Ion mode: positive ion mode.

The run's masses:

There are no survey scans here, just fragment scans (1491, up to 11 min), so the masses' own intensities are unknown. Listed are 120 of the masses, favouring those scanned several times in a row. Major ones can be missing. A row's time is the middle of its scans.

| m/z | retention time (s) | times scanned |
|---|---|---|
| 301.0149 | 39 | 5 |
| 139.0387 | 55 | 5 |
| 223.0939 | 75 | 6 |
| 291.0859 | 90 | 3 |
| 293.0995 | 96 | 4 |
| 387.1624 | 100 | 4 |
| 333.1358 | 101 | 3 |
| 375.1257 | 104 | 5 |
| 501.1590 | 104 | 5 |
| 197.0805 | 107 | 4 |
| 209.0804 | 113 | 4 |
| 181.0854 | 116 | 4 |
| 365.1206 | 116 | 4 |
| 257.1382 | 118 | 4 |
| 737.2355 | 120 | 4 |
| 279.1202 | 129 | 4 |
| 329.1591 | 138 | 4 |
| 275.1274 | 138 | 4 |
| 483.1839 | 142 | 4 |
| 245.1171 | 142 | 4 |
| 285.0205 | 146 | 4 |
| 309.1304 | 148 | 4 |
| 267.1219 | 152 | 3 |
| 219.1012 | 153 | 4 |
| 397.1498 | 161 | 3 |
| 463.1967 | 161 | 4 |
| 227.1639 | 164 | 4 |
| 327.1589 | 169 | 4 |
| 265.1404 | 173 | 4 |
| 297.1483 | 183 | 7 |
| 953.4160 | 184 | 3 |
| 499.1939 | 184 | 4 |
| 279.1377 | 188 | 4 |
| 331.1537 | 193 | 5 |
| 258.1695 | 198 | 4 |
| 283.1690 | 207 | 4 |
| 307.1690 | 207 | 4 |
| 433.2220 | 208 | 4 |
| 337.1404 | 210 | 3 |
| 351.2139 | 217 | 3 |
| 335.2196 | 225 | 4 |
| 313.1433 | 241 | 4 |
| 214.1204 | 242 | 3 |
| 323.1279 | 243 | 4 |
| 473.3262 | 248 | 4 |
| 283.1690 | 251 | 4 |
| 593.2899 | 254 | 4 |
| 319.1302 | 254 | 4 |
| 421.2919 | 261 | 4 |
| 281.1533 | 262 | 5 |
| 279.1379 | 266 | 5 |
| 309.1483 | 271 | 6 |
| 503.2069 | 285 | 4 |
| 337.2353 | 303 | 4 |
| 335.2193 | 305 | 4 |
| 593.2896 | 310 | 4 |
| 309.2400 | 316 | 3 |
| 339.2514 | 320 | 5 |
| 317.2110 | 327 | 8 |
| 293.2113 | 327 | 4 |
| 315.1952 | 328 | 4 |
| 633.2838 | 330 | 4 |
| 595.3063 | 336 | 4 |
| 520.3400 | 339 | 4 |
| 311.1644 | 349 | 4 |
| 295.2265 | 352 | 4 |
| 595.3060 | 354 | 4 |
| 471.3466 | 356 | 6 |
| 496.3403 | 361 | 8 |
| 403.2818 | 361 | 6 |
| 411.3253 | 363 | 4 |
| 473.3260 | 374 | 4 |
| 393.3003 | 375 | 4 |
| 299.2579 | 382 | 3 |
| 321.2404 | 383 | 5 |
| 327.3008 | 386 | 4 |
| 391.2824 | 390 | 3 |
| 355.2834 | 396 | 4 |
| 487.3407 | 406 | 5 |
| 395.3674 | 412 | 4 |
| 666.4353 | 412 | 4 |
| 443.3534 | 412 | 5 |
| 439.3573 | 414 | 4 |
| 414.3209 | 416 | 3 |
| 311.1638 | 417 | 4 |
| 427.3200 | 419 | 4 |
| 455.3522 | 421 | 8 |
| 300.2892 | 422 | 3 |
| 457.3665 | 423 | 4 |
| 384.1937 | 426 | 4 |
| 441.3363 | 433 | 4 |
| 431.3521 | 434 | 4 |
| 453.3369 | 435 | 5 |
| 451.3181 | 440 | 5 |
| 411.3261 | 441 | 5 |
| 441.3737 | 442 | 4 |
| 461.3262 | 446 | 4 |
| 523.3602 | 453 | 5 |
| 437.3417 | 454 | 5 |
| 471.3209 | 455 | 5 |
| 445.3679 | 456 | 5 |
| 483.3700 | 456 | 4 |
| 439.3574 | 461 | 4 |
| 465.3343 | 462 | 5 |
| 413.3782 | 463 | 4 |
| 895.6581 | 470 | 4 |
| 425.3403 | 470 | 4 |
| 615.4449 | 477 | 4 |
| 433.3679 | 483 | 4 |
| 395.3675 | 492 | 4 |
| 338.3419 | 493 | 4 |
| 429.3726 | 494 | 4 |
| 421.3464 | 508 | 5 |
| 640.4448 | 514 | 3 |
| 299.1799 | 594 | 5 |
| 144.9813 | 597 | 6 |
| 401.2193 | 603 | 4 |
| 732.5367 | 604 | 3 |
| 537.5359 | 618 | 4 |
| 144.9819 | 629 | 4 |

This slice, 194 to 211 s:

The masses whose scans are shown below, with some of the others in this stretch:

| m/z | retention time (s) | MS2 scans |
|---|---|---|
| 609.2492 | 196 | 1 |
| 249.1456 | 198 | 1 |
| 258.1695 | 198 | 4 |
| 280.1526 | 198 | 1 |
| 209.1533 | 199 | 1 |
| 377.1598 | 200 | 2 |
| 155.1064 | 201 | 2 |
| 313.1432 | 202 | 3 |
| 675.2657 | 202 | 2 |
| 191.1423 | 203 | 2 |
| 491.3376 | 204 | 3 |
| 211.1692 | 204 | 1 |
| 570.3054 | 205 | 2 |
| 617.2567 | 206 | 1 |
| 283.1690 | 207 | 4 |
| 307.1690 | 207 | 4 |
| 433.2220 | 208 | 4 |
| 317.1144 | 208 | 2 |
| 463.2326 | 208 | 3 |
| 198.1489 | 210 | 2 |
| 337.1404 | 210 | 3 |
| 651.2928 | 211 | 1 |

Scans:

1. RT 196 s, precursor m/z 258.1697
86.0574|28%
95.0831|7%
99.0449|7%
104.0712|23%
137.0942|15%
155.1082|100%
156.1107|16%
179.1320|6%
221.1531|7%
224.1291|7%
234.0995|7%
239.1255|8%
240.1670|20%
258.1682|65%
Best ion formula, uncertain: C13H24NO4+.

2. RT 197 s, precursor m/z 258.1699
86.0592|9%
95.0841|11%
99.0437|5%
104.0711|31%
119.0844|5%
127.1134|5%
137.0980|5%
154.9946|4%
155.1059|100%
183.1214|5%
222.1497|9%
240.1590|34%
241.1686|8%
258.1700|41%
C13H24NO4+; most likely C13H23NO4 as [M+H]+. No structure assigned. This scan alone may not settle the call.
Peaks:
  258.1700: C13H24NO4+ (precursor)
  240.1590: C13H22NO3+ loss of H2O
  155.1059: C9H15O2+ loss of C4H9NO2
  119.0844: C9H11+
  104.0711: C4H10NO2+ loss of C9H14O2
  99.0437: C5H7O2+ loss of C8H17NO2
  86.0592: C4H8NO+ loss of C9H16O3

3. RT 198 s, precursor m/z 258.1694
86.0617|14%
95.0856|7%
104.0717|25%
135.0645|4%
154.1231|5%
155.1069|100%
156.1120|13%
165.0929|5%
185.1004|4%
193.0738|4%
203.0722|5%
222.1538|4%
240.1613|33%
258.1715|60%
Fragments with one fitting formula: 155.1069 C9H15O2+, 154.1231 C9H16NO+, 95.0856 C7H11+. No confident formula. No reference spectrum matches.

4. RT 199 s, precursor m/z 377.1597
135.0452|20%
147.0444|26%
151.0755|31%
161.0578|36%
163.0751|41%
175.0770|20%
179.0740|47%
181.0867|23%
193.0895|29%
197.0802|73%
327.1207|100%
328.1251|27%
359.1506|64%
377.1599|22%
C20H25O7+; most likely C20H24O7 as [M+H]+. No structure assigned.

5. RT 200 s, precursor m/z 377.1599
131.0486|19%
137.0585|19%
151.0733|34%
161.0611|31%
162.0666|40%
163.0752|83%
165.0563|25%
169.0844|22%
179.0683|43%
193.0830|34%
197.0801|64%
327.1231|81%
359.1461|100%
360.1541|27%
Composition C20H25O7+; not identified further. This scan alone may not settle the call.

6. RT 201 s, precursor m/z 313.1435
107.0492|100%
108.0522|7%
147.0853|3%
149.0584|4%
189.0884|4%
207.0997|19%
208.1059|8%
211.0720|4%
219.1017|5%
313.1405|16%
C19H21O4+; most likely C19H20O4 as [M+H]+. No structure assigned. This scan alone may not settle the call.
Peaks:
  313.1405: C19H21O4+ (precursor)
  219.1017: C13H15O3+ loss of C6H6O
  107.0492: C7H7O+
Structure candidates for C19H20O4 [M+H]+, most likely first:
  0.33 O=C1CCc2ccc(O)c(c2)-c2cc(ccc2O)CCC(O)C1
  0.67 other

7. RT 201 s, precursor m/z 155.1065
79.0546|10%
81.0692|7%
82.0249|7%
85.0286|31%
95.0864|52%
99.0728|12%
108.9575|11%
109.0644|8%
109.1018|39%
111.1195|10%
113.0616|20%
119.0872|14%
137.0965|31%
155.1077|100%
C9H15O2+; most likely C9H14O2 as [M+H]+. No structure assigned. This scan alone may not settle the call.
Peaks:
  155.1077: C9H15O2+ (precursor)
  137.0965: C9H13O+ loss of H2O
  109.1018: C8H13+ loss of CH2O2
  109.0644: C7H9O+ loss of C2H6O
  85.0286: C4H5O2+ loss of C5H10
  81.0692: C6H9+ loss of C3H6O2
  79.0546: C6H7+ loss of C3H8O2
Structure candidates for C9H14O2 [M+H]+, most likely first:
  0.13 5-pent-1-enyloxolan-2-one, CCCC=CC1CCC(=O)O1
  0.04 5-(3-methylbut-1-enyl)oxolan-2-one, CC(C)C=CC1CCC(=O)O1
  0.83 other

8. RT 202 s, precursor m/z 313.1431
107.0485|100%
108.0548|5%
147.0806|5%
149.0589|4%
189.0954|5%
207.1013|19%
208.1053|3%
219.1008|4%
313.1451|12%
C19H21O4+; most likely C19H20O4 as [M+H]+. No structure assigned.
Peaks:
  313.1451: C19H21O4+ (precursor)
  219.1008: C13H15O3+ loss of C6H6O
  207.1013: C12H15O3+ loss of C7H6O
  149.0589: C9H9O2+ loss of C10H12O2
  147.0806: C10H11O+ loss of C9H10O3
  107.0485: C7H7O+
Structure candidates for C19H20O4 [M+H]+, most likely first:
  0.18 Tetrahydrobisdemethoxydiferuloylmethane, O=C(CCc1ccc(O)cc1)CC(=O)CCc1ccc(O)cc1
  0.82 other

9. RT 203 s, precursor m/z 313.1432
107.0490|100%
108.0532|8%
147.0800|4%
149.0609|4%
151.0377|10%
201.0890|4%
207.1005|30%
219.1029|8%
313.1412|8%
C19H21O4+; most likely C19H20O4 as [M+H]+. No structure assigned. This scan alone may not settle the call.
Peaks:
  313.1412: C19H21O4+ (precursor)
  207.1005: C12H15O3+ loss of C7H6O
  107.0490: C7H7O+
Structure candidates for C19H20O4 [M+H]+, most likely first:
  0.33 O=C1CCc2ccc(O)c(c2)-c2cc(ccc2O)CCC(O)C1
  0.67 other

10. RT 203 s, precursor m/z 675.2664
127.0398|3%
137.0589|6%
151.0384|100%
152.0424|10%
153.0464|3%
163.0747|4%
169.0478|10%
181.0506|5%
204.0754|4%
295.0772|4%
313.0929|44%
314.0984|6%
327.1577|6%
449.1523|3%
Best ion formula, uncertain: C34H43O14+. This scan alone may not settle the call.
Peaks:
  327.1577: C20H23O4+
  151.0384: C8H7O3+
  137.0589: C8H9O2+
Structure candidates for C34H42O14 [M+H]+, most likely first:
  0.15 COc1cc(CC(CO)C(CO)Cc2ccc(OC3OC(COC(=O)c4ccc(O)c(OC)c4)C(O)C(O)C3O)c(OC)c2)ccc1O
  0.85 other

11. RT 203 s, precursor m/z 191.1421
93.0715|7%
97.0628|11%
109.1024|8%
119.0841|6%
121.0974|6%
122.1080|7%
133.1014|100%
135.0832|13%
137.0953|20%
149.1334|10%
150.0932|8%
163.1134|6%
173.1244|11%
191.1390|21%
Composition C13H19O+; not identified further. This scan alone may not settle the call.
Peaks:
  137.0953: C9H13O+ loss of C4H6
  133.1014: C10H13+ loss of C3H6O

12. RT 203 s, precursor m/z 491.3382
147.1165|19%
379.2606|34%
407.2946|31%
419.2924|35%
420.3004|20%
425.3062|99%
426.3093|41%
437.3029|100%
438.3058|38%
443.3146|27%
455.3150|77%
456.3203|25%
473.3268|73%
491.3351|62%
Best ion formula, uncertain: C29H47O6+. This scan alone may not settle the call.
Peaks:
  491.3351: C29H47O6+ (precursor)
  473.3268: C29H45O5+ loss of H2O
  455.3150: C29H43O4+ loss of 2 H2O
  443.3146: C28H43O4+ loss of CH4O2
  437.3029: C29H41O3+ loss of 3 H2O
  425.3062: C28H41O3+
  420.3004: C29H40O2+•
  419.2924: C29H39O2+
  407.2946: C28H39O2+
  147.1165: C11H15+

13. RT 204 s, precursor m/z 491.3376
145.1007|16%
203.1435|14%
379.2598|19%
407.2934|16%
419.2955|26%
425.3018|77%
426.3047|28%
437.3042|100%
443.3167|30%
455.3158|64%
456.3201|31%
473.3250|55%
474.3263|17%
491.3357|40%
Best ion formula, uncertain: C29H47O6+.
Peaks:
  491.3357: C29H47O6+ (precursor)
  473.3250: C29H45O5+ loss of H2O
  455.3158: C29H43O4+ loss of 2 H2O
  443.3167: C28H43O4+ loss of CH4O2
  437.3042: C29H41O3+ loss of 3 H2O
  419.2955: C29H39O2+
  407.2934: C28H39O2+
  203.1435: C14H19O+
  145.1007: C11H13+

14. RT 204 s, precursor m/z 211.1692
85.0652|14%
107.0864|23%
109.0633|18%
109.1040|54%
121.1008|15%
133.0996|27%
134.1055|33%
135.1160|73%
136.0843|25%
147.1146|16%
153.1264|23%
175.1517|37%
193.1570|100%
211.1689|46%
Composition C13H23O2+; not identified further.

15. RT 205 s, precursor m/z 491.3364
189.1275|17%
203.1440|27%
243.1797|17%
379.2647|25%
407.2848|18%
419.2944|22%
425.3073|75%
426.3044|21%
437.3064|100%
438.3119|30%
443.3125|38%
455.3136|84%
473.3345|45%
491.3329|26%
Best ion formula, uncertain: C29H47O6+.

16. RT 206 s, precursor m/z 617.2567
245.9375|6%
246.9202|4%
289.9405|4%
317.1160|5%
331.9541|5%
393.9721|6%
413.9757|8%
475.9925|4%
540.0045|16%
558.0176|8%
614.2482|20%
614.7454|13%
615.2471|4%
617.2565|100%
Best ion formula, uncertain: C30H42NaO12+. This scan alone may not settle the call.

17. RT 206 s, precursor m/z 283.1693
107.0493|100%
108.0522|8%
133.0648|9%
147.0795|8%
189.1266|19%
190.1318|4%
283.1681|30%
Composition C19H23O2+; not identified further.
Peaks:
  283.1681: C19H23O2+ (precursor)
  189.1266: C13H17O+ loss of C6H6O
  147.0795: C10H11O+ loss of C9H12O
  133.0648: C9H9O+ loss of C10H14O
  107.0493: C7H7O+ loss of C12H16O

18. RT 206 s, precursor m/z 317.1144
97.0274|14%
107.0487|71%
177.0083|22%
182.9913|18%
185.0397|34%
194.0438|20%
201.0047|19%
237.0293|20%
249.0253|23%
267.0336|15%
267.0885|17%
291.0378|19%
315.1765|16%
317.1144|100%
Reads as calcium adduct ion (CaC12H23NO6+).

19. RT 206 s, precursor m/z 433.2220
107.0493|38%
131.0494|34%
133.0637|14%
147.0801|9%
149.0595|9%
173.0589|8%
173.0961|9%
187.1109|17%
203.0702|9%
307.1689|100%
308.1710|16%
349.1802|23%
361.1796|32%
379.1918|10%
C24H33O7+; most likely C24H32O7 as [M+H]+. No structure assigned.
Peaks:
  361.1796: C24H25O3+
  349.1802: C23H25O3+
  307.1689: C21H23O2+
  203.0702: C12H11O3+
  187.1109: C13H15O+
  173.0961: C12H13O+
  173.0589: C11H9O2+
  149.0595: C9H9O2+
  147.0801: C10H11O+
  133.0637: C9H9O+
  131.0494: C9H7O+
  107.0493: C7H7O+

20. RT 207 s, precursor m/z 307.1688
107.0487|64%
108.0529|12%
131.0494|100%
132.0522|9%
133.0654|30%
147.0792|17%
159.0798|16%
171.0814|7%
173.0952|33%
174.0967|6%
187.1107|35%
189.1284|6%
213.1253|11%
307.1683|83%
Composition C21H23O2+; not identified further. May be an in-source fragment.
Peaks:
  307.1683: C21H23O2+ (precursor)
  187.1107: C13H15O+ loss of C8H8O
  173.0952: C12H13O+ loss of C9H10O
  159.0798: C11H11O+ loss of C10H12O
  147.0792: C10H11O+ loss of C11H12O
  133.0654: C9H9O+ loss of C12H14O
  131.0494: C9H7O+ loss of C12H16O
  107.0487: C7H7O+

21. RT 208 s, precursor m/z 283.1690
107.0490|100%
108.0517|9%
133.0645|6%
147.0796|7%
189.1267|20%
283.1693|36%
Composition C19H23O2+; not identified further.
Peaks:
  283.1693: C19H23O2+ (precursor)
  189.1267: C13H17O+ loss of C6H6O
  147.0796: C10H11O+ loss of C9H12O
  133.0645: C9H9O+ loss of C10H14O
  107.0490: C7H7O+ loss of C12H16O

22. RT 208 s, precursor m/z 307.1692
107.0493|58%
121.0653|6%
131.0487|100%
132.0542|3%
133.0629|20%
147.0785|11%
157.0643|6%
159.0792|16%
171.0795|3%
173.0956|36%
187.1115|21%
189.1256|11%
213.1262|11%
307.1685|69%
Composition C21H23O2+; not identified further.
Peaks:
  307.1685: C21H23O2+ (precursor)
  213.1262: C15H17O+ loss of C6H6O
  187.1115: C13H15O+ loss of C8H8O
  173.0956: C12H13O+ loss of C9H10O
  159.0792: C11H11O+ loss of C10H12O
  157.0643: C11H9O+ loss of C10H14O
  131.0487: C9H7O+ loss of C12H16O
  121.0653: C8H9O+ loss of C13H14O
  107.0493: C7H7O+

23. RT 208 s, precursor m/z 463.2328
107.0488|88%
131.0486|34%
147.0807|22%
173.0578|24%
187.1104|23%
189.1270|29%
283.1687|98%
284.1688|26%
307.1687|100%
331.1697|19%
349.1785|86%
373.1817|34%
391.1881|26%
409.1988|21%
C25H35O8+; most likely C25H34O8 as [M+H]+. No structure assigned.
Peaks:
  409.1988: C25H29O5+ loss of 3 H2O
  391.1881: C25H27O4+
  349.1785: C23H25O3+
  331.1697: C23H23O2+
  283.1687: C19H23O2+ loss of C6H12O6
  189.1270: C13H17O+
  147.0807: C10H11O+
  131.0486: C9H7O+
  107.0488: C7H7O+
Structure candidates for C25H34O8 [M+H]+, most likely first:
  0.10 OCC1OC(OC(CCCCc2ccc(O)cc2)CCc2ccc(O)cc2)C(O)C(O)C1O
  0.90 other

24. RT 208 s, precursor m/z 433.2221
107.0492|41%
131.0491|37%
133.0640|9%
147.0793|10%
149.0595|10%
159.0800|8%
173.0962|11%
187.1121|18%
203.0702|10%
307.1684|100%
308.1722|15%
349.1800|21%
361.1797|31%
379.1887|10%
C24H33O7+; most likely C24H32O7 as [M+H]+. No structure assigned.
Peaks:
  379.1887: C24H27O4+ loss of 3 H2O
  361.1797: C24H25O3+
  349.1800: C23H25O3+
  307.1684: C21H23O2+
  203.0702: C12H11O3+
  187.1121: C13H15O+
  173.0962: C12H13O+
  159.0800: C11H11O+
  149.0595: C9H9O2+
  147.0793: C10H11O+
  133.0640: C9H9O+
  131.0491: C9H7O+
  107.0492: C7H7O+

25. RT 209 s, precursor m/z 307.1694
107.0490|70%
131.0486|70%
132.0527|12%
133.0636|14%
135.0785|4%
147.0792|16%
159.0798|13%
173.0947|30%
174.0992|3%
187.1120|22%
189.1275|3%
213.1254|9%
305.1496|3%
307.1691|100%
Composition C21H23O2+; not identified further. May be an in-source fragment.
Peaks:
  307.1691: C21H23O2+ (precursor)
  189.1275: C13H17O+ loss of C8H6O
  187.1120: C13H15O+ loss of C8H8O
  159.0798: C11H11O+ loss of C10H12O
  147.0792: C10H11O+ loss of C11H12O
  133.0636: C9H9O+ loss of C12H14O
  131.0486: C9H7O+ loss of C12H16O
  107.0490: C7H7O+

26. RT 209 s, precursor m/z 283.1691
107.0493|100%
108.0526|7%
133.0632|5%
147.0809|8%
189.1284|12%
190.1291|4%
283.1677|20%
C19H23O2+; most likely C19H22O2 as [M+H]+. No structure assigned. This scan alone may not settle the call.
Peaks:
  283.1677: C19H23O2+ (precursor)
  147.0809: C10H11O+ loss of C9H12O
  107.0493: C7H7O+ loss of C12H16O

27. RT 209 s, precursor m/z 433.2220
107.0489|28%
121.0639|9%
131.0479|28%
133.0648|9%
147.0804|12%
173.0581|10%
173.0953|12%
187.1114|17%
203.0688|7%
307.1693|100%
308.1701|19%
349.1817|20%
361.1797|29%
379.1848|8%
C24H33O7+; most likely C24H32O7 as [M+H]+. No structure assigned.
Peaks:
  361.1797: C24H25O3+
  307.1693: C21H23O2+
  187.1114: C13H15O+
  173.0953: C12H13O+
  147.0804: C10H11O+
  133.0648: C9H9O+
  131.0479: C9H7O+
  121.0639: C8H9O+
  107.0489: C7H7O+

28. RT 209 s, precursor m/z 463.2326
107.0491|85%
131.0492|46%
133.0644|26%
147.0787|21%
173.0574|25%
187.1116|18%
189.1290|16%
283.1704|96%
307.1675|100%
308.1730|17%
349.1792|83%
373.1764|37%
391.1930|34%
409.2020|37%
Composition C25H35O8+; not identified further. This scan alone may not settle the call.

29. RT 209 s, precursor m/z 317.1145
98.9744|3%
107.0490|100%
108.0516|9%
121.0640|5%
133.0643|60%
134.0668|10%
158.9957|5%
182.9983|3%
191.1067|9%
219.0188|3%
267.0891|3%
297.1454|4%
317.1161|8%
Best ion formula, uncertain: C19H18NaO3+. Another ion of the same compound would help confirm this.
Peaks:
  317.1161: C19H18NaO3+ (precursor)
  191.1067: C12H15O2+ loss of C7H3NaO
  133.0643: C9H9O+ loss of C10H9NaO2
  121.0640: C8H9O+ loss of C11H9NaO2
  107.0490: C7H7O+

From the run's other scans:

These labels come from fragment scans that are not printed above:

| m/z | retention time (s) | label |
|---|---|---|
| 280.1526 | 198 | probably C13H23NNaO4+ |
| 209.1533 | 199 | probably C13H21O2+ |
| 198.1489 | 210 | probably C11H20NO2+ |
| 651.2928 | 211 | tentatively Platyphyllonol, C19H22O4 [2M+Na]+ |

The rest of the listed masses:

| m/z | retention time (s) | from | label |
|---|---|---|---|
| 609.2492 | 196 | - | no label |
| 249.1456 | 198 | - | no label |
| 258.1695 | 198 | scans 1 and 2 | probably C13H23NO4 [M+H]+ |
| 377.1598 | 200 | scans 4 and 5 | probably C20H24O7 [M+H]+ |
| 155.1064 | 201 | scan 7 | probably C9H14O2 [M+H]+ |
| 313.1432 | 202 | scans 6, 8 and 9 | probably C19H20O4 [M+H]+ |
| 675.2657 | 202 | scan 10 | tentatively C34H43O14+ |
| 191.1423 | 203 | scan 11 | probably C13H19O+ |
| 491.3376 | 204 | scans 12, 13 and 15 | tentatively C29H47O6+ |
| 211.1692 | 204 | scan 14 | probably C13H23O2+ |
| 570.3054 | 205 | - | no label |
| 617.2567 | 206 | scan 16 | tentatively C30H42NaO12+ |
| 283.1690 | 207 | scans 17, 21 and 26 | probably C19H22O2 [M+H]+ |
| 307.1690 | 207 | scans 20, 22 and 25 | probably C21H23O2+ |
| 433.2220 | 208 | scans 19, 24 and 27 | probably C24H32O7 [M+H]+ |
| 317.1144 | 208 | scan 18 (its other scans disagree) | probably a calcium adduct ion |
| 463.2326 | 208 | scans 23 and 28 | probably C25H34O8 [M+H]+ |
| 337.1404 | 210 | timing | probably [M+Na]+ of the molecule that gives 651.2928 (tentatively Platyphyllonol) |

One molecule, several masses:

- At 211 s, 2 masses probably come from one molecule, tentatively Platyphyllonol (C19H22O4): 651.2928 [2M+Na]+ and 337.1404 [M+Na]+.